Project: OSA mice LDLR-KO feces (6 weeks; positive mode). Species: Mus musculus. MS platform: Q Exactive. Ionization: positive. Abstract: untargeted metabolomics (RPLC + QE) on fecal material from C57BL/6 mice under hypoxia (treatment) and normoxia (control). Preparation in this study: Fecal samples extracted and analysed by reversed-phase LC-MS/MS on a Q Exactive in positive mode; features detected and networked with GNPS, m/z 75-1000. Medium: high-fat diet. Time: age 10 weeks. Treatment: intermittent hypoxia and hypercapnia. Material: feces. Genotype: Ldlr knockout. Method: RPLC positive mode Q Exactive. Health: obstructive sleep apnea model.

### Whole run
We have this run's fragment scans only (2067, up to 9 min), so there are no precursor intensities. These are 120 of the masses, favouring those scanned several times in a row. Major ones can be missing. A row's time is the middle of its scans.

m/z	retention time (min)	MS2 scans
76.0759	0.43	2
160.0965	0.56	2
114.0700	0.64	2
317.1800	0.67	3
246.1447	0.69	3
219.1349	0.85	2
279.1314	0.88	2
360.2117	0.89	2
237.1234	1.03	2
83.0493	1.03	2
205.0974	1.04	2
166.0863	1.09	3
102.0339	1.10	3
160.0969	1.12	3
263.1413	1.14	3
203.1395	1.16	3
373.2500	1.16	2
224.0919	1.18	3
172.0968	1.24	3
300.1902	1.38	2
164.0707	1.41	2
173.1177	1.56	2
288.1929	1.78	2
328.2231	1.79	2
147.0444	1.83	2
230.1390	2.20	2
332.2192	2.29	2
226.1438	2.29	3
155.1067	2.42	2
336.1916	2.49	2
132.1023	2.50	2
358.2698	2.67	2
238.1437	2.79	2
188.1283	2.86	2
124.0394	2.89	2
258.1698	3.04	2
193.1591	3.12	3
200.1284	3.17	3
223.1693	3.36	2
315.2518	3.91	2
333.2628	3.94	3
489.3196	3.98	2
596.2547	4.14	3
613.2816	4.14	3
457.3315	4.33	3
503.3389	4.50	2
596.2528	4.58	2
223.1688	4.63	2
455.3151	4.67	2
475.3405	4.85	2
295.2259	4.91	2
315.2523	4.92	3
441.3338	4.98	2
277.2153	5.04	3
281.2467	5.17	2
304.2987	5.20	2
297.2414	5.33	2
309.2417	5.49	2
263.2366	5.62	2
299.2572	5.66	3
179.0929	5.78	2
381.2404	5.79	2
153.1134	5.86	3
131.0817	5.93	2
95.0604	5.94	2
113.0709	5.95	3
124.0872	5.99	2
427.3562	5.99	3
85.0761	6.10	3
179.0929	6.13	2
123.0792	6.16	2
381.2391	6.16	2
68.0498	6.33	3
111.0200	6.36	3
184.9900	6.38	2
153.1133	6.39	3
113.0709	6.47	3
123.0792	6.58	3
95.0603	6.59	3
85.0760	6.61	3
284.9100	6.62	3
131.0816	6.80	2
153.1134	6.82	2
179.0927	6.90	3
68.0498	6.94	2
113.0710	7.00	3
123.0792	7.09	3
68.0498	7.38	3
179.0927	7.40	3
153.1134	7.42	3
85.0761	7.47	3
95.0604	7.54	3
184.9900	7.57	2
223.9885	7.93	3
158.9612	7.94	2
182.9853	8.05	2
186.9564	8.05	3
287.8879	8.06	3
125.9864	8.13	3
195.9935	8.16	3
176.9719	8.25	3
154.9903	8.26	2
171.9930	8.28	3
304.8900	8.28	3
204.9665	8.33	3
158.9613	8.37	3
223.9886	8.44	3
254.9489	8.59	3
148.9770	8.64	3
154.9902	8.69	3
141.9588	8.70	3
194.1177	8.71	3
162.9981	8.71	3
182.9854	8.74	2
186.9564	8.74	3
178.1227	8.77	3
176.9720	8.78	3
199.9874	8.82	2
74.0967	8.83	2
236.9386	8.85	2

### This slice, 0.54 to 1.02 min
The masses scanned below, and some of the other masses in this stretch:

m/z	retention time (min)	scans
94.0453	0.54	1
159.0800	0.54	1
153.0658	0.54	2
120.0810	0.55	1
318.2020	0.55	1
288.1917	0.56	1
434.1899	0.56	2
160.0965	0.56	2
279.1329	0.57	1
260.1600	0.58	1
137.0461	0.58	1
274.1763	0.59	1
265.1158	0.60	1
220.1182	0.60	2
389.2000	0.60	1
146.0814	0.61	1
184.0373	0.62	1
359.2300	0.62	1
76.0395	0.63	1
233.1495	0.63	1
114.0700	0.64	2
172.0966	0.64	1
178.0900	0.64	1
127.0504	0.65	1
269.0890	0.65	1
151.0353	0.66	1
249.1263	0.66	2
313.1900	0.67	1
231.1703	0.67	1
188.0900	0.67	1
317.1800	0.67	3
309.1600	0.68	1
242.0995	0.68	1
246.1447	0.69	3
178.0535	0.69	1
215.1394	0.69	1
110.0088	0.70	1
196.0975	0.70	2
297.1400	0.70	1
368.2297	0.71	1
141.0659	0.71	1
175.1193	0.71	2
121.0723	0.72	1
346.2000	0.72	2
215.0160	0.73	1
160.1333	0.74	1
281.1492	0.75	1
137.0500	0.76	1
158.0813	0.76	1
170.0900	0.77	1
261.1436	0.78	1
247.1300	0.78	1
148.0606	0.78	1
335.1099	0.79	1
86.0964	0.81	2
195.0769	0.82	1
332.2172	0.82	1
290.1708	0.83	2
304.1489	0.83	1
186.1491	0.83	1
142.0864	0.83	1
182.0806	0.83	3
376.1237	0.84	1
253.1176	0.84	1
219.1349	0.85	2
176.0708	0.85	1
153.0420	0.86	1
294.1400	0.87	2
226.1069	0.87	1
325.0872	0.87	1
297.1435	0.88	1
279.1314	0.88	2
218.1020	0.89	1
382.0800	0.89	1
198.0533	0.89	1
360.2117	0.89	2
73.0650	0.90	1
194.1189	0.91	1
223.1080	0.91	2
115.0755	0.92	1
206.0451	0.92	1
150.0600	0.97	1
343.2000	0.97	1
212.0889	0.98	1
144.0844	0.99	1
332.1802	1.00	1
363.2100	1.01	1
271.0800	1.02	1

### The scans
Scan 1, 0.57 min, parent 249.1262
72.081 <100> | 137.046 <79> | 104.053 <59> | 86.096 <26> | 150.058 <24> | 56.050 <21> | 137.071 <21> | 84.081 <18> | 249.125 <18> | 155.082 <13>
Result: C10H21N2O3S+; most likely C10H20N2O3S as [M+H]+. No structure assigned. Class: Carboxylic acids and derivatives.
Peak formulas, by exact mass: 56.050 C3H6N+; 72.081 C4H10N+; 84.081 C5H10N+; 86.096 C5H12N+; 104.053 C4H10NS+; 137.071 C7H9N2O+; 150.058 C5H12NO2S+ loss of C5H9NO; 155.082 C7H11N2O2+; 249.125 C10H21N2O3S+ precursor

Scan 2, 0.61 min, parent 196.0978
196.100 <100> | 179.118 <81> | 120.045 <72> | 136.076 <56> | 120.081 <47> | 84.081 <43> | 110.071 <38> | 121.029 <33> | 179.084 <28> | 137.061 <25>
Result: Losses from the precursor: C2H4O2 to 136.076. Fragments with one fitting formula: 120.081 C8H10N+, 84.081 C5H10N+. No formula scored well. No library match.

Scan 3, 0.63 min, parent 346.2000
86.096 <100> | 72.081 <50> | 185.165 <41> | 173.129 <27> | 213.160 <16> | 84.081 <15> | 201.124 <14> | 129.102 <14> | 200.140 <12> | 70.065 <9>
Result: C15H28N3O6+; most likely C15H27N3O6 as [M+H]+. No structure assigned. Class: Polypeptides.
Structure candidates for C15H27N3O6 [M+H]+, most likely first: Val-Leu-Asp, CC(C)CC(NC(=O)C(N)C(C)C)C(=O)NC(CC(=O)O)C(=O)O 0.11; Val-Ile-Asp, CCC(C)C(NC(=O)C(N)C(C)C)C(=O)NC(CC(=O)O)C(=O)O 0.05; Leu-Val-Asp, CC(C)CC(N)C(=O)NC(C(=O)NC(CC(=O)O)C(=O)O)C(C)C 0.03; something else 0.81
Peak formulas, by exact mass: 70.065 C4H8N+; 72.081 C4H10N+; 84.081 C5H10N+; 86.096 C5H12N+; 129.102 C6H13N2O+; 173.129 C8H17N2O2+; 185.165 C10H21N2O+; 200.140 C9H18N3O2+; 201.124 C9H17N2O3+; 213.160 C11H21N2O2+

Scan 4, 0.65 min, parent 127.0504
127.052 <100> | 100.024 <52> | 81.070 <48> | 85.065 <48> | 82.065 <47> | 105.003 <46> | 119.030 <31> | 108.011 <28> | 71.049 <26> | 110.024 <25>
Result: Losses from the precursor: NH3 to 110.024. Fragments with one fitting formula: 110.024 C5H4NO2+. No formula scored well. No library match.

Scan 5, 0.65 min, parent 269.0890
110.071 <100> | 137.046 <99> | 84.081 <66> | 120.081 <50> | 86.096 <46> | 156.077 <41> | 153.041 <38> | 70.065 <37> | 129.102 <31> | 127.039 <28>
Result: [M+H]+ of C10H12N4O5; best candidate, uncertain: Allopurinol riboside, OCC1OC(n2ncc3c(O)ncnc32)C(O)C1O. Class: Purine nucleosides.
Structure candidates for C10H12N4O5 [M+H]+, most likely first: Allopurinol riboside, OCC1OC(n2ncc3c(O)ncnc32)C(O)C1O 0.69; Inosine, O=c1nc[nH]c2c1ncn2C1OC(CO)C(O)C1O 0.20; something else 0.11
Peak formulas, by exact mass: 70.065 C4H8N+; 84.081 C5H10N+; 110.071 C5H8N3+; 120.081 C8H10N+; 127.039 C6H7O3+; 137.046 C5H5N4O+; 153.041 C5H5N4O2+; 156.077 C6H10N3O2+

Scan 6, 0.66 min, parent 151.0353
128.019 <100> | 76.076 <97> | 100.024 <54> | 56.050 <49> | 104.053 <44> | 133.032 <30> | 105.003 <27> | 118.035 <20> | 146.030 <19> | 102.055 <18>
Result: Likely magnesium adduct ion: MgC5H7N2O2+. This scan alone may not settle the call.

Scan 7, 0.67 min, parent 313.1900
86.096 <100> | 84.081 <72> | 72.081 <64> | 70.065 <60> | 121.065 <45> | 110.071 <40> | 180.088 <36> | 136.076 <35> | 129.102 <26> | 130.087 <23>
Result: Ranked ion formulas (unconfirmed): C19H25N2O2+ 0.59. The first would be C19H24N2O2 as [M+H]+. Under C19H25N2O2+: fragments: 136.076 C8H10NO+, 130.087 C6H12NO2+, 129.102 C6H13N2O+, 121.065 C8H9O+, 86.096 C5H12N+, 84.081 C5H10N+, 72.081 C4H10N+, 70.065 C4H8N+. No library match.

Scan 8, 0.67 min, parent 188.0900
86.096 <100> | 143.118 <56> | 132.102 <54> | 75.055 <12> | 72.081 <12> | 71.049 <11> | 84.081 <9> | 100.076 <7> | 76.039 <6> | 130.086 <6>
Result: C8H14NO4+; most likely C8H13NO4 as [M+H]+. No structure assigned. Class: Carboxylic acids and derivatives.
Peak formulas, by exact mass: 71.049 C4H7O+; 72.081 C4H10N+; 76.039 C2H6NO2+; 84.081 C5H10N+; 86.096 C5H12N+; 100.076 C5H10NO+ loss of C3H4O3; 130.086 C6H12NO2+ loss of C2H2O2; 132.102 C6H14NO2+ loss of C2O2

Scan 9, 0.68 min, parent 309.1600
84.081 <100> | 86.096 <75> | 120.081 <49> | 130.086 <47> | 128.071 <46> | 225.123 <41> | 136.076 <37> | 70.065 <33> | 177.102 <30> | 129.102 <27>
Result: Fragments with one fitting formula: 120.081 C8H10N+, 86.096 C5H12N+, 84.081 C5H10N+, 70.065 C4H8N+. Ranked ion formulas (unconfirmed): C19H21N2O2+ 0.31. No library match.

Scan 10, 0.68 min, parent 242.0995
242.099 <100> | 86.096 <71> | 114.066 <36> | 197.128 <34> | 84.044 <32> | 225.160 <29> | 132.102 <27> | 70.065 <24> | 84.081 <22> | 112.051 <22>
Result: C9H17NNaO5+; most likely C9H17NO5 as [M+Na]+. No structure assigned.
Structure candidates for C9H17NO5 [M+Na]+, most likely first: pantothenic acid, CC(C)(CO)C(O)C(=O)NCCC(=O)O 0.17; something else 0.83
Peak formulas, by exact mass: 70.065 C4H8N+; 84.044 C4H6NO+; 84.081 C5H10N+; 86.096 C5H12N+; 132.102 C6H14NO2+; 242.099 C9H17NNaO5+ precursor

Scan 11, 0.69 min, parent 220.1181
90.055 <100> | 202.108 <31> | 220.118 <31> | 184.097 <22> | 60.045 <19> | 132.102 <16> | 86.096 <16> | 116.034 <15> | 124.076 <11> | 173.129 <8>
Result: Elutes with scan 10, and together they fit one molecule, C9H17NO5, as [M+Na]+ there and [M+H]+ here. Level 3: C9H17NO5 | [M+H]+ | pantothenic acid or isomer | CC(C)(CO)C(O)C(=O)NCCC(=O)O. (Organic oxygen compounds > Organooxygen compounds).
Peak formulas, by exact mass: 86.096 C5H12N+; 90.055 C3H8NO2+; 116.034 C4H6NO3+; 124.076 C7H10NO+; 184.097 C9H14NO3+ loss of 2 H2O; 202.108 C9H16NO4+ loss of H2O; 220.118 C9H18NO5+ precursor

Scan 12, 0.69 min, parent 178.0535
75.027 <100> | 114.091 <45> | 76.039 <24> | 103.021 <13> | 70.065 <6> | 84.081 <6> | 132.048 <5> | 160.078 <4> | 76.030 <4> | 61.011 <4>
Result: C6H12NO3S+; most likely C6H11NO3S as [M+H]+. No structure assigned. Class: Carboxylic acids and derivatives.
Structure candidates for C6H11NO3S [M+H]+, most likely first: 2-(3-methylsulfanylpropanoylamino)acetic acid, CSCCC(=O)NCC(=O)O (in silico) 0.20; something else 0.80
Peak formulas, by exact mass: 70.065 C4H8N+; 75.027 C3H7S+; 76.039 C2H6NO2+; 84.081 C5H10N+ loss of CH2O3S; 103.021 C4H7OS+ loss of C2H5NO2; 114.091 C6H12NO+ loss of O2S; 132.048 C5H10NOS+ loss of CH2O2

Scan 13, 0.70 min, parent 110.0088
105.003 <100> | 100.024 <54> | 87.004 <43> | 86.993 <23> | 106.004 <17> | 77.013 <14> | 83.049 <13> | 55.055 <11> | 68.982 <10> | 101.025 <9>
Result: Likely magnesium adduct ion: MgC3H4NO2+. This scan alone may not settle the call.

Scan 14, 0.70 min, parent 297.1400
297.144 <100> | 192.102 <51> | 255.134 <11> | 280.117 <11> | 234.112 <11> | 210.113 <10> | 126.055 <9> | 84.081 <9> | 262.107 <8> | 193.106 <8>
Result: Fragments with one fitting formula: 84.081 C5H10N+. Ranked ion formulas (unconfirmed): C12H22N2NaO5+ 0.30. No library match.

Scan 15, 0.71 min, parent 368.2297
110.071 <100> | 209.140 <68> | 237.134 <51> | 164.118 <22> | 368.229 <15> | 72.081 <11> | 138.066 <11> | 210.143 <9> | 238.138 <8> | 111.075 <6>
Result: C17H30N5O4+; most likely C17H29N5O4 as [M+H]+. No structure assigned.
Structure candidates for C17H29N5O4 [M+H]+, most likely first: CCC(C)C(NC(=O)C(NC(=O)C(N)Cc1cnc[nH]1)C(C)C)C(=O)O 0.17; CC(C)CC(NC(=O)C(NC(=O)C(N)Cc1cnc[nH]1)C(C)C)C(=O)O 0.06; something else 0.77
Peak formulas, by exact mass: 72.081 C4H10N+; 110.071 C5H8N3+; 138.066 C6H8N3O+; 164.118 C9H14N3+; 209.140 C10H17N4O+; 237.134 C11H17N4O2+; 368.229 C17H30N5O4+ precursor

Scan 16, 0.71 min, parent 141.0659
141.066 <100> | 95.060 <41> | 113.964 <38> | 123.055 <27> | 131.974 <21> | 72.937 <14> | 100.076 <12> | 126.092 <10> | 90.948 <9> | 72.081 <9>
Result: C6H9N2O2+; most likely C6H8N2O2 as [M+H]+. No structure assigned.

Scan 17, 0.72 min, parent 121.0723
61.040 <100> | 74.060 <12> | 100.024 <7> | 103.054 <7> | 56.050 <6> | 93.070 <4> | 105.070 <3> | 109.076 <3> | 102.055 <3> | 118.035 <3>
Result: Ion formula probably C2H9N4O2+. This spectrum alone may not be enough to confirm it.

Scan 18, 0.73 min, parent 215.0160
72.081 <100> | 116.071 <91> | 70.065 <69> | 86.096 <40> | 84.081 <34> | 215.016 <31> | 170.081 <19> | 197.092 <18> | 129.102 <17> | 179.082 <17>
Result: No formula scored well. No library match.

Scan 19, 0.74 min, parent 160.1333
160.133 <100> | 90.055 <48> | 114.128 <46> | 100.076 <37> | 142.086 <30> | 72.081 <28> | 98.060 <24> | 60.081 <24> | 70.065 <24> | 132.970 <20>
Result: Composition C8H18NO2+; not identified further.
Peak formulas, by exact mass: 60.081 C3H10N+; 70.065 C4H8N+ loss of C4H10O2; 72.081 C4H10N+ loss of C4H8O2; 90.055 C3H8NO2+ loss of C5H10; 98.060 C5H8NO+; 100.076 C5H10NO+ loss of C3H8O; 114.128 C7H16N+ loss of CH2O2; 160.133 C8H18NO2+ precursor

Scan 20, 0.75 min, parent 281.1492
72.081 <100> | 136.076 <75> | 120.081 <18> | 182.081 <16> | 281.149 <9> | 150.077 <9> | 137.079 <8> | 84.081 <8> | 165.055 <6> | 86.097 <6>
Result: Tentative: Val-Tyr (C14H20N2O4, [M+H]+), CC(C)C(N)C(=O)NC(Cc1ccc(O)cc1)C(=O)O, or a close isomer. Ambiguous: Tyrosyl-Valine (CC(C)C(NC(=O)C(N)Cc1ccc(O)cc1)C(=O)O) fits too.
Peak formulas, by exact mass: 72.081 C4H10N+; 136.076 C8H10NO+; 165.055 C9H9O3+; 182.081 C9H12NO3+ loss of C5H9NO; 281.149 C14H21N2O4+ precursor

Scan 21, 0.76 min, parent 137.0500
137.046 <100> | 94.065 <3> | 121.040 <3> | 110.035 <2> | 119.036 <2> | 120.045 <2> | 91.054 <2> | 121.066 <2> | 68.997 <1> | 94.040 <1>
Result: No formula scored well. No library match.

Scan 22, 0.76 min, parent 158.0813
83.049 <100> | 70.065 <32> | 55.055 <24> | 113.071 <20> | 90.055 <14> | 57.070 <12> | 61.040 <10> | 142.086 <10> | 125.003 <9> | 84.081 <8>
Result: C7H12NO3+; most likely C7H11NO3 as [M+H]+. No structure assigned.
Structure candidates for C7H11NO3 [M+H]+, most likely first: CC(C)=CC(=O)NCC(=O)O 0.09; Tiglylglycine, CC=C(C)C(=O)NCC(=O)O 0.04; something else 0.87
Peak formulas, by exact mass: 55.055 C4H7+; 57.070 C4H9+; 70.065 C4H8N+ loss of C3H4O3; 83.049 C5H7O+ loss of C2H5NO2; 84.081 C5H10N+ loss of C2H2O3; 90.055 C3H8NO2+ loss of C4H4O

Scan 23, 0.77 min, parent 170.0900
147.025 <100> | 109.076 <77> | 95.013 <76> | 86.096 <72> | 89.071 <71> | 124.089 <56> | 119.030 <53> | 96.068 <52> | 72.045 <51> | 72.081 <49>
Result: C7H12N3O2+; most likely C7H11N3O2 as [M+H]+. No structure assigned.
Structure candidates for C7H11N3O2 [M+H]+, most likely first: 1-Methyl-L-histidine, Cn1cnc(CC(N)C(=O)O)c1 0.05; Ipronidazole, CC(C)c1ncc([N+](=O)[O-])n1C 0.03; 3-methylhistidine, Cn1cncc1CC(N)C(=O)O 0.03; something else 0.89
Peak formulas, by exact mass: 72.045 C3H6NO+ loss of C4H6N2O; 72.081 C4H10N+ loss of C3H2N2O2; 86.096 C5H12N+ loss of C2N2O2; 89.071 C3H9N2O+ loss of C4H3NO; 95.013 C5H3O2+ loss of C2H9N3; 109.076 C6H9N2+ loss of CH3NO2

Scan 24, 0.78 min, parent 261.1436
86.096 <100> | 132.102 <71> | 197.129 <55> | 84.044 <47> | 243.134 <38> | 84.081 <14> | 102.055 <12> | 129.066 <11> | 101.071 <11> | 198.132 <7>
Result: C11H21N2O5+; most likely C11H20N2O5 as [M+H]+. No structure assigned.
Structure candidates for C11H20N2O5 [M+H]+, most likely first: Glu-Leu, CC(C)CC(NC(=O)C(N)CCC(=O)O)C(=O)O 0.19; glutamylisoleucine, CCC(C)C(NC(=O)C(N)CCC(=O)O)C(=O)O 0.10; something else 0.71
Peak formulas, by exact mass: 84.044 C4H6NO+; 84.081 C5H10N+; 86.096 C5H12N+; 101.071 C4H9N2O+; 102.055 C4H8NO2+; 129.066 C5H9N2O2+; 132.102 C6H14NO2+; 197.129 C10H17N2O2+ loss of CH2O2 + H2O; 243.134 C11H19N2O4+ loss of H2O

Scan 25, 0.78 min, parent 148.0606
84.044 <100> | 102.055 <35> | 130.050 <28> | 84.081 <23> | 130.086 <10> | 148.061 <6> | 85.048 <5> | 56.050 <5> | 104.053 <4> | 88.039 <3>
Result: C5H9NO4, seen as [M+H]+. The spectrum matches glutamic acid, NC(CCC(=O)O)C(=O)O (MSI level 2). Class: Organic acids and derivatives > Carboxylic acids and derivatives.
Peak formulas, by exact mass: 56.050 C3H6N+ loss of C2H4O4; 84.044 C4H6NO+ loss of CH2O2 + H2O; 102.055 C4H8NO2+ loss of CH2O2; 130.050 C5H8NO3+ loss of H2O; 148.061 C5H10NO4+ precursor

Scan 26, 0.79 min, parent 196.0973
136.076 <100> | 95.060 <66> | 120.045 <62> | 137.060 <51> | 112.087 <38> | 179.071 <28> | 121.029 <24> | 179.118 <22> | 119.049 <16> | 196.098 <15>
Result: [M+H]+ of C10H13NO3; a weak lead is Tyrosine methyl ester, COC(=O)C(N)Cc1ccc(O)cc1 or something close to it.
Structure candidates for C10H13NO3 [M+H]+, most likely first: Tyrosine methyl ester, COC(=O)C(N)Cc1ccc(O)cc1 0.43; something else 0.57
Peak formulas, by exact mass: 119.049 C8H7O+ loss of C2H7NO2; 120.045 C7H6NO+ loss of C3H8O2; 121.029 C7H5O2+ loss of C3H9NO; 136.076 C8H10NO+ loss of C2H4O2; 137.060 C8H9O2+ loss of C2H5NO; 179.071 C10H11O3+ loss of NH3; 196.098 C10H14NO3+ precursor

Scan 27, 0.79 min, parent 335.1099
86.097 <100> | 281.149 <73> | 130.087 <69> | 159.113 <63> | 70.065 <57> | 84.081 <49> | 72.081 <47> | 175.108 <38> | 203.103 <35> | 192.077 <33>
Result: Fragments with one fitting formula: 86.097 C5H12N+, 84.081 C5H10N+, 72.081 C4H10N+, 70.065 C4H8N+. No formula scored well. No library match.

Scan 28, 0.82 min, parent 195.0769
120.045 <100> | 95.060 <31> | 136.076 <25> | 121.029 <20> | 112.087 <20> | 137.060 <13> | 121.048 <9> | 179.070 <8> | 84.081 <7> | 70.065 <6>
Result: [M+H]+ of C9H10N2O3; best candidate, uncertain: 4-Aminohippuric acid, Nc1ccc(C(=O)NCC(=O)O)cc1.
Structure candidates for C9H10N2O3 [M+H]+, most likely first: 4-Aminohippuric acid, Nc1ccc(C(=O)NCC(=O)O)cc1 0.56; 4-pyridylacetylglycine, O=C(O)CNC(=O)Cc1ccncc1 0.04; something else 0.40
Peak formulas, by exact mass: 70.065 C4H8N+; 95.060 C5H7N2+; 120.045 C7H6NO+ loss of C2H5NO2; 121.029 C7H5O2+ loss of C2H6N2O; 136.076 C8H10NO+ loss of CHNO2; 137.060 C8H9O2+ loss of CH2N2O

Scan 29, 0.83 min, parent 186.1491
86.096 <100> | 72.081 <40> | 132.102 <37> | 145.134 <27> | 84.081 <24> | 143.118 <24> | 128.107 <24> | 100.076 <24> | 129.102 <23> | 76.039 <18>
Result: C10H20NO2+; most likely C10H19NO2 as [M+H]+. No structure assigned.
Structure candidates for C10H19NO2 [M+H]+, most likely first: 2-(cyclopentylamino)-3-methylbutanoic acid, CC(C)C(NC1CCCC1)C(=O)O 0.06; 2-(but-2-enylamino)-4-methylpentanoic acid, CC=CCNC(CC(C)C)C(=O)O 0.04; something else 0.90
Peak formulas, by exact mass: 72.081 C4H10N+; 76.039 C2H6NO2+; 84.081 C5H10N+; 86.096 C5H12N+; 100.076 C5H10NO+ loss of C5H10O; 128.107 C7H14NO+ loss of C3H6O; 132.102 C6H14NO2+ loss of C4H6

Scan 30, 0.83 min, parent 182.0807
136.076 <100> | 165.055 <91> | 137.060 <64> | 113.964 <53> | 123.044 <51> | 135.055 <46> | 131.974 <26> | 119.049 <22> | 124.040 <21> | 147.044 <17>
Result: Composition C9H12NO3+; not identified further. May be an in-source fragment.
Peak formulas, by exact mass: 119.049 C8H7O+ loss of CH5NO2; 123.044 C7H7O2+ loss of C2H5NO; 124.040 C6H6NO2+ loss of C3H6O; 136.076 C8H10NO+ loss of CH2O2; 137.060 C8H9O2+ loss of CH3NO; 147.044 C9H7O2+ loss of H2O + NH3; 165.055 C9H9O3+ loss of NH3

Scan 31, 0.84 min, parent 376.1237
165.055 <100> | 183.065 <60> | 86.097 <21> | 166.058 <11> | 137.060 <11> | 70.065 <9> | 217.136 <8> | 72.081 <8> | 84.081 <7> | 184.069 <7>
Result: Composition C15H22NO10+; not identified further. Class: Organooxygen compounds.
Peak formulas, by exact mass: 137.060 C8H9O2+; 165.055 C9H9O3+; 183.065 C9H11O4+

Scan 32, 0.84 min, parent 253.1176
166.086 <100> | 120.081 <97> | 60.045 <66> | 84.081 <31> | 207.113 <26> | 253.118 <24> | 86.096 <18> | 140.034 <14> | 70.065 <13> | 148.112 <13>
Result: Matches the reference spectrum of Ser-phe. Formula C12H16N2O4, ion [M+H]+, structure NC(CO)C(=O)NC(Cc1ccccc1)C(=O)O. Belongs to Carboxylic acids and derivatives.
Peak formulas, by exact mass: 60.045 C2H6NO+; 70.065 C4H8N+; 84.081 C5H10N+; 86.096 C5H12N+; 120.081 C8H10N+ phenylalanine immonium; 166.086 C9H12NO2+ from *NC(Cc1ccccc1)C(=O)O; 207.113 C11H15N2O2+ loss of CH2O2; 253.118 C12H17N2O4+ precursor

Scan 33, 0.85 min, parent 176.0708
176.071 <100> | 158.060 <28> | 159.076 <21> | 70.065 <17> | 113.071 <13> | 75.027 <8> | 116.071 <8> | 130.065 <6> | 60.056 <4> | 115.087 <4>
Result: C10H10NO2+; most likely C10H9NO2 as [M+H]+. No structure assigned.

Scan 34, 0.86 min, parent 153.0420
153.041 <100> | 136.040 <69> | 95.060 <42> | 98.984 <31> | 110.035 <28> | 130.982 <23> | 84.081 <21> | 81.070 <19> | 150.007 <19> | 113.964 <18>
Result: No formula scored well. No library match.

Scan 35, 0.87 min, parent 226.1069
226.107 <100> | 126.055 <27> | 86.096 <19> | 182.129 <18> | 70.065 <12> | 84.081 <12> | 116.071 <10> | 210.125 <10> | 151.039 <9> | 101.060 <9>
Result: C11H16NO4+; most likely C11H15NO4 as [M+H]+. No structure assigned.
Peak formulas, by exact mass: 70.065 C4H8N+; 84.081 C5H10N+; 86.096 C5H12N+; 101.060 C5H9O2+; 116.071 C5H10NO2+; 126.055 C6H8NO2+; 151.039 C8H7O3+ loss of C3H9NO; 226.107 C11H16NO4+ precursor

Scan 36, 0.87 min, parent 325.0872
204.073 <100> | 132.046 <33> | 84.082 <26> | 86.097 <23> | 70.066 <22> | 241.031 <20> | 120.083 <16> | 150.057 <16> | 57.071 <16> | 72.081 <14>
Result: C11H21N2O5S2+; most likely C11H20N2O5S2 as [M+H]+. No structure assigned. Class: Carboxylic acids and derivatives. This scan alone may not settle the call.
Structure candidates for C11H20N2O5S2 [M+H]+, most likely first: CCCCC(=O)NC(CSSCC(N)C(=O)O)C(=O)O (in silico) 0.18; something else 0.82
Peak formulas, by exact mass: 57.071 C4H9+; 70.066 C4H8N+; 72.081 C4H10N+; 84.082 C5H10N+; 86.097 C5H12N+; 150.057 C5H12NO2S+; 241.031 C6H13N2O4S2+ loss of C5H8O

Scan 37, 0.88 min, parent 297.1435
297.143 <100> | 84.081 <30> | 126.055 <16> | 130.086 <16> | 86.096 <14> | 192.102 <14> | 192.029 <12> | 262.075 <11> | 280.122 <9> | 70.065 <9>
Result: Ion formula probably C14H21N2O5+.
Structure candidates for C14H21N2O5 [M]+, most likely first: CC(=O)NC(CCCC[n+]1cc(O)cc(CO)c1)C(=O)O 0.15; something else 0.85
Peak formulas, by exact mass: 70.065 C4H8N+; 84.081 C5H10N+; 86.096 C5H12N+; 126.055 C6H8NO2+; 130.086 C6H12NO2+; 192.102 C11H14NO2+; 297.143 C14H21N2O5+ precursor

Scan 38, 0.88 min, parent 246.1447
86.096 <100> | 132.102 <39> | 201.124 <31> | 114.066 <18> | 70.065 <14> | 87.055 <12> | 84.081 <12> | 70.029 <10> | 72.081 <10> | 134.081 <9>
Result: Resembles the [M+H]+ spectrum of aspartylleucine (CC(C)CC(NC(=O)C(N)CC(=O)O)C(=O)O, m/z 247.1288); the precursor differs by +HN -O. Likely C10H19N3O4, observed as [M+H]+. Reads as O replaced by NH (such as acid to amide). Treat the relationship as a lead only.
Peak formulas, by exact mass: 70.029 C3H4NO+; 70.065 C4H8N+; 72.081 C4H10N+; 84.081 C5H10N+; 86.096 C5H12N+; 87.055 C3H7N2O+; 114.066 C4H8N3O+; 132.102 C6H14NO2+; 201.124 C9H17N2O3+ loss of CH3NO

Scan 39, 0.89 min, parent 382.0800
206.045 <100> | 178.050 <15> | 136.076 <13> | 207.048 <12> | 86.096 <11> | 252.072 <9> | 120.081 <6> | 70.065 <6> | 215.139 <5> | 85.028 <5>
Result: C16H16NO10+; most likely C16H15NO10 as [M+H]+. No structure assigned. Class: Organooxygen compounds.
Peak formulas, by exact mass: 70.065 C4H8N+; 85.028 C4H5O2+; 120.081 C8H10N+; 136.076 C8H10NO+; 178.050 C9H8NO3+; 206.045 C10H8NO4+

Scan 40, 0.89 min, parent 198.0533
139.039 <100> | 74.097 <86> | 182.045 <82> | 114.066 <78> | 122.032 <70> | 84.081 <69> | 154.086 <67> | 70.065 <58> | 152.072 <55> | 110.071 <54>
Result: Elutes with scan 33, and together they fit one molecule, C10H9NO2, as [M+H]+ there and [M+Na]+ here. So this ion is probably C10H9NNaO2+.

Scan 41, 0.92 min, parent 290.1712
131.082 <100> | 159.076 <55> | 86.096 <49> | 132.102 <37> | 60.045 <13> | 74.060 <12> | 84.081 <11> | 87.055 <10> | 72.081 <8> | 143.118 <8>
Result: C12H24N3O5+; most likely C12H23N3O5 as [M+H]+. No structure assigned. Class: Carboxylic acids and derivatives.
Structure candidates for C12H23N3O5 [M+H]+, most likely first: Gly-Thr-Leu, CC(C)CC(NC(=O)C(NC(=O)CN)C(C)O)C(=O)O 0.14; Gly-Thr-Ile, CCC(C)C(NC(=O)C(NC(=O)CN)C(C)O)C(=O)O 0.03; something else 0.83
Peak formulas, by exact mass: 60.045 C2H6NO+; 72.081 C4H10N+; 74.060 C3H8NO+; 84.081 C5H10N+; 86.096 C5H12N+; 87.055 C3H7N2O+; 131.082 C5H11N2O2+; 132.102 C6H14NO2+; 143.118 C7H15N2O+; 159.076 C6H11N2O3+

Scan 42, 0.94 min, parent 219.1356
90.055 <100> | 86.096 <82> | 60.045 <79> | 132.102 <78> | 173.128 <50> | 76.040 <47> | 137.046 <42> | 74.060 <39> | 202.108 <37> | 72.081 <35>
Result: C9H19N2O4+; most likely C9H18N2O4 as [M+H]+. No structure assigned.
Structure candidates for C9H18N2O4 [M+H]+, most likely first: Ser-Ile, CCC(C)C(NC(=O)C(N)CO)C(=O)O 0.08; Serylleucine, CC(C)CC(NC(=O)C(N)CO)C(=O)O 0.05; something else 0.87
Peak formulas, by exact mass: 60.045 C2H6NO+; 72.081 C4H10N+; 74.060 C3H8NO+; 76.040 C2H6NO2+; 86.096 C5H12N+; 90.055 C3H8NO2+; 132.102 C6H14NO2+ loss of C3H5NO2; 173.128 C8H17N2O2+ loss of CH2O2; 202.108 C9H16NO4+ loss of NH3

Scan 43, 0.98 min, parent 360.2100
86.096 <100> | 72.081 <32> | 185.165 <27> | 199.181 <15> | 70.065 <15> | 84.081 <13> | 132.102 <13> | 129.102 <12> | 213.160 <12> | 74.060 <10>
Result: [M+H]+ of C16H29N3O6; a weak lead is Leu-Val-Glu, CC(C)CC(N)C(=O)NC(C(=O)NC(CCC(=O)O)C(=O)O)C(C)C or something close to it. Class: Polypeptides.
Structure candidates for C16H29N3O6 [M+H]+, most likely first: Leu-Val-Glu, CC(C)CC(N)C(=O)NC(C(=O)NC(CCC(=O)O)C(=O)O)C(C)C 0.08; Val-Leu-Glu, CC(C)CC(NC(=O)C(N)C(C)C)C(=O)NC(CCC(=O)O)C(=O)O 0.06; something else 0.86
Peak formulas, by exact mass: 70.065 C4H8N+; 72.081 C4H10N+; 74.060 C3H8NO+; 84.081 C5H10N+; 86.096 C5H12N+; 129.102 C6H13N2O+; 132.102 C6H14NO2+; 185.165 C10H21N2O+; 199.181 C11H23N2O+; 213.160 C11H21N2O2+

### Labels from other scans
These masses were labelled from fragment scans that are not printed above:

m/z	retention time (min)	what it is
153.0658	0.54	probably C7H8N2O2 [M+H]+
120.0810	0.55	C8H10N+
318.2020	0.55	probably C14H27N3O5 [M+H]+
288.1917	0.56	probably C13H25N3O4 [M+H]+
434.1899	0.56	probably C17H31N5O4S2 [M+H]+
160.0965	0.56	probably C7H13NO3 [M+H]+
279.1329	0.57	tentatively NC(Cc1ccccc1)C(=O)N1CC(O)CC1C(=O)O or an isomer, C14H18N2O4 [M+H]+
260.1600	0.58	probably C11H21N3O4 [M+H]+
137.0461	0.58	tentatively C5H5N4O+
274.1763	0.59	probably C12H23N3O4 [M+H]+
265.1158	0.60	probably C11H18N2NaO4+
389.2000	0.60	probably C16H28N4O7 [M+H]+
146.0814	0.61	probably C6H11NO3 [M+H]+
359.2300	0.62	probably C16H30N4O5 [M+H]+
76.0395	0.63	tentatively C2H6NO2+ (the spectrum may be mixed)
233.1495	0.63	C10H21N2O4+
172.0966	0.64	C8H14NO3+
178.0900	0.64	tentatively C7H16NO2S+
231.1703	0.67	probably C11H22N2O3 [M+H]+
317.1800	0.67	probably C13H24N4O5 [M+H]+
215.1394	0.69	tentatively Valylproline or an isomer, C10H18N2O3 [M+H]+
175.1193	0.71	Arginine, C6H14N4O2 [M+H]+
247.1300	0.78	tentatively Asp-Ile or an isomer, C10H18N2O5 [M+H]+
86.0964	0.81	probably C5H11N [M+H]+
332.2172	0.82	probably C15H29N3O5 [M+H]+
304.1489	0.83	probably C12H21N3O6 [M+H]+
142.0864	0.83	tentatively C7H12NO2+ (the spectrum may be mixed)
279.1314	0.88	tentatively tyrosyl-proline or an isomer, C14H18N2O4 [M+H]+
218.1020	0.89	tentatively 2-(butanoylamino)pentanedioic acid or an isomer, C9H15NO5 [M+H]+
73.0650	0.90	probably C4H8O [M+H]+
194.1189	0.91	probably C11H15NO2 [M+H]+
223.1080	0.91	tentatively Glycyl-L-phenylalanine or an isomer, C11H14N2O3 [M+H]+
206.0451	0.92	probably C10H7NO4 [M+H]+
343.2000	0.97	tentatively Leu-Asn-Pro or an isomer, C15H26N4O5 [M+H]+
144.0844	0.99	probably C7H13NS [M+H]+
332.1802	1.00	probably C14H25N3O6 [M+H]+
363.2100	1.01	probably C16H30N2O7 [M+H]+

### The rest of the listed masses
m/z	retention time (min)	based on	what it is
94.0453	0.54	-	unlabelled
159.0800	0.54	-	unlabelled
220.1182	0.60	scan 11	tentatively pantothenic acid or an isomer, C9H17NO5 [M+H]+
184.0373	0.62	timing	probably [M+K]+ of the molecule that gives 146.0814 (C6H11NO3)
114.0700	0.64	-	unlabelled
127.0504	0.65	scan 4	unlabelled
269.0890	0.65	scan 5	tentatively Allopurinol riboside, C10H12N4O5 [M+H]+
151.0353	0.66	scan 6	probably a magnesium adduct ion
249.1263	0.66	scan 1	probably C10H20N2O3S [M+H]+
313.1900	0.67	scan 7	unlabelled
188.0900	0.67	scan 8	probably C8H13NO4 [M+H]+
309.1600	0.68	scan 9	unlabelled
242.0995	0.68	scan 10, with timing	probably [M+Na]+ of the molecule that gives 220.1182 (tentatively pantothenic acid or an isomer)
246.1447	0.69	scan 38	probably C10H19N3O4 [M+H]+
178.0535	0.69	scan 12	probably C6H11NO3S [M+H]+
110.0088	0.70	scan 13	probably a magnesium adduct ion
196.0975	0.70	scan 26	tentatively Tyrosine methyl ester or an isomer, C10H13NO3 [M+H]+
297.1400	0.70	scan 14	unlabelled
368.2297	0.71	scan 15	probably C17H29N5O4 [M+H]+
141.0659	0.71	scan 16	probably C6H8N2O2 [M+H]+
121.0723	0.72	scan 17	tentatively C2H9N4O2+
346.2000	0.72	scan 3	probably C15H27N3O6 [M+H]+
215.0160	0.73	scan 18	unlabelled
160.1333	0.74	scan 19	C8H18NO2+
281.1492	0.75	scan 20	tentatively Val-Tyr or an isomer, C14H20N2O4 [M+H]+
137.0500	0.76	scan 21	unlabelled
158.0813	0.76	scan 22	probably C7H11NO3 [M+H]+
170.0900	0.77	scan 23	probably C7H11N3O2 [M+H]+
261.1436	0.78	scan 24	probably C11H20N2O5 [M+H]+
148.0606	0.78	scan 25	putatively glutamic acid, C5H9NO4 [M+H]+
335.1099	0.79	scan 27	unlabelled
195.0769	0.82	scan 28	tentatively 4-Aminohippuric acid, C9H10N2O3 [M+H]+
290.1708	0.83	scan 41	probably C12H23N3O5 [M+H]+
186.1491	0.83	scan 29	probably C10H19NO2 [M+H]+
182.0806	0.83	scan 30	C9H12NO3+
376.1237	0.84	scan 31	C15H22NO10+
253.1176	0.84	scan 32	putatively Ser-phe, C12H16N2O4 [M+H]+
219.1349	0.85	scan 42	probably C9H18N2O4 [M+H]+
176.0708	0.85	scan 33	probably C10H9NO2 [M+H]+
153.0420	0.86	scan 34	unlabelled
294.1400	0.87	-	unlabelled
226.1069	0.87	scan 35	probably C11H15NO4 [M+H]+
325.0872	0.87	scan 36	probably C11H20N2O5S2 [M+H]+
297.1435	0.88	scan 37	tentatively C14H21N2O5+
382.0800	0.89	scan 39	probably C16H15NO10 [M+H]+
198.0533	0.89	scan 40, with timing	probably [M+Na]+ of the molecule that gives 176.0708 (C10H9NO2)
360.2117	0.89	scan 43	tentatively Leu-Val-Glu or an isomer, C16H29N3O6 [M+H]+
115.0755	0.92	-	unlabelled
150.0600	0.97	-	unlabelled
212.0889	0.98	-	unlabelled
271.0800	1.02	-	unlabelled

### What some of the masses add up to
- At 0.60 min, 2 masses probably come from one molecule, tentatively pantothenic acid or an isomer (C9H17NO5): 220.1182 [M+H]+ and 242.0995 [M+Na]+.
- At 0.61 min, 2 masses probably come from one molecule, C6H11NO3: 146.0814 [M+H]+ and 184.0373 [M+K]+.
- At 0.85 min, 2 masses probably come from one molecule, C10H9NO2: 176.0708 [M+H]+ and 198.0533 [M+Na]+.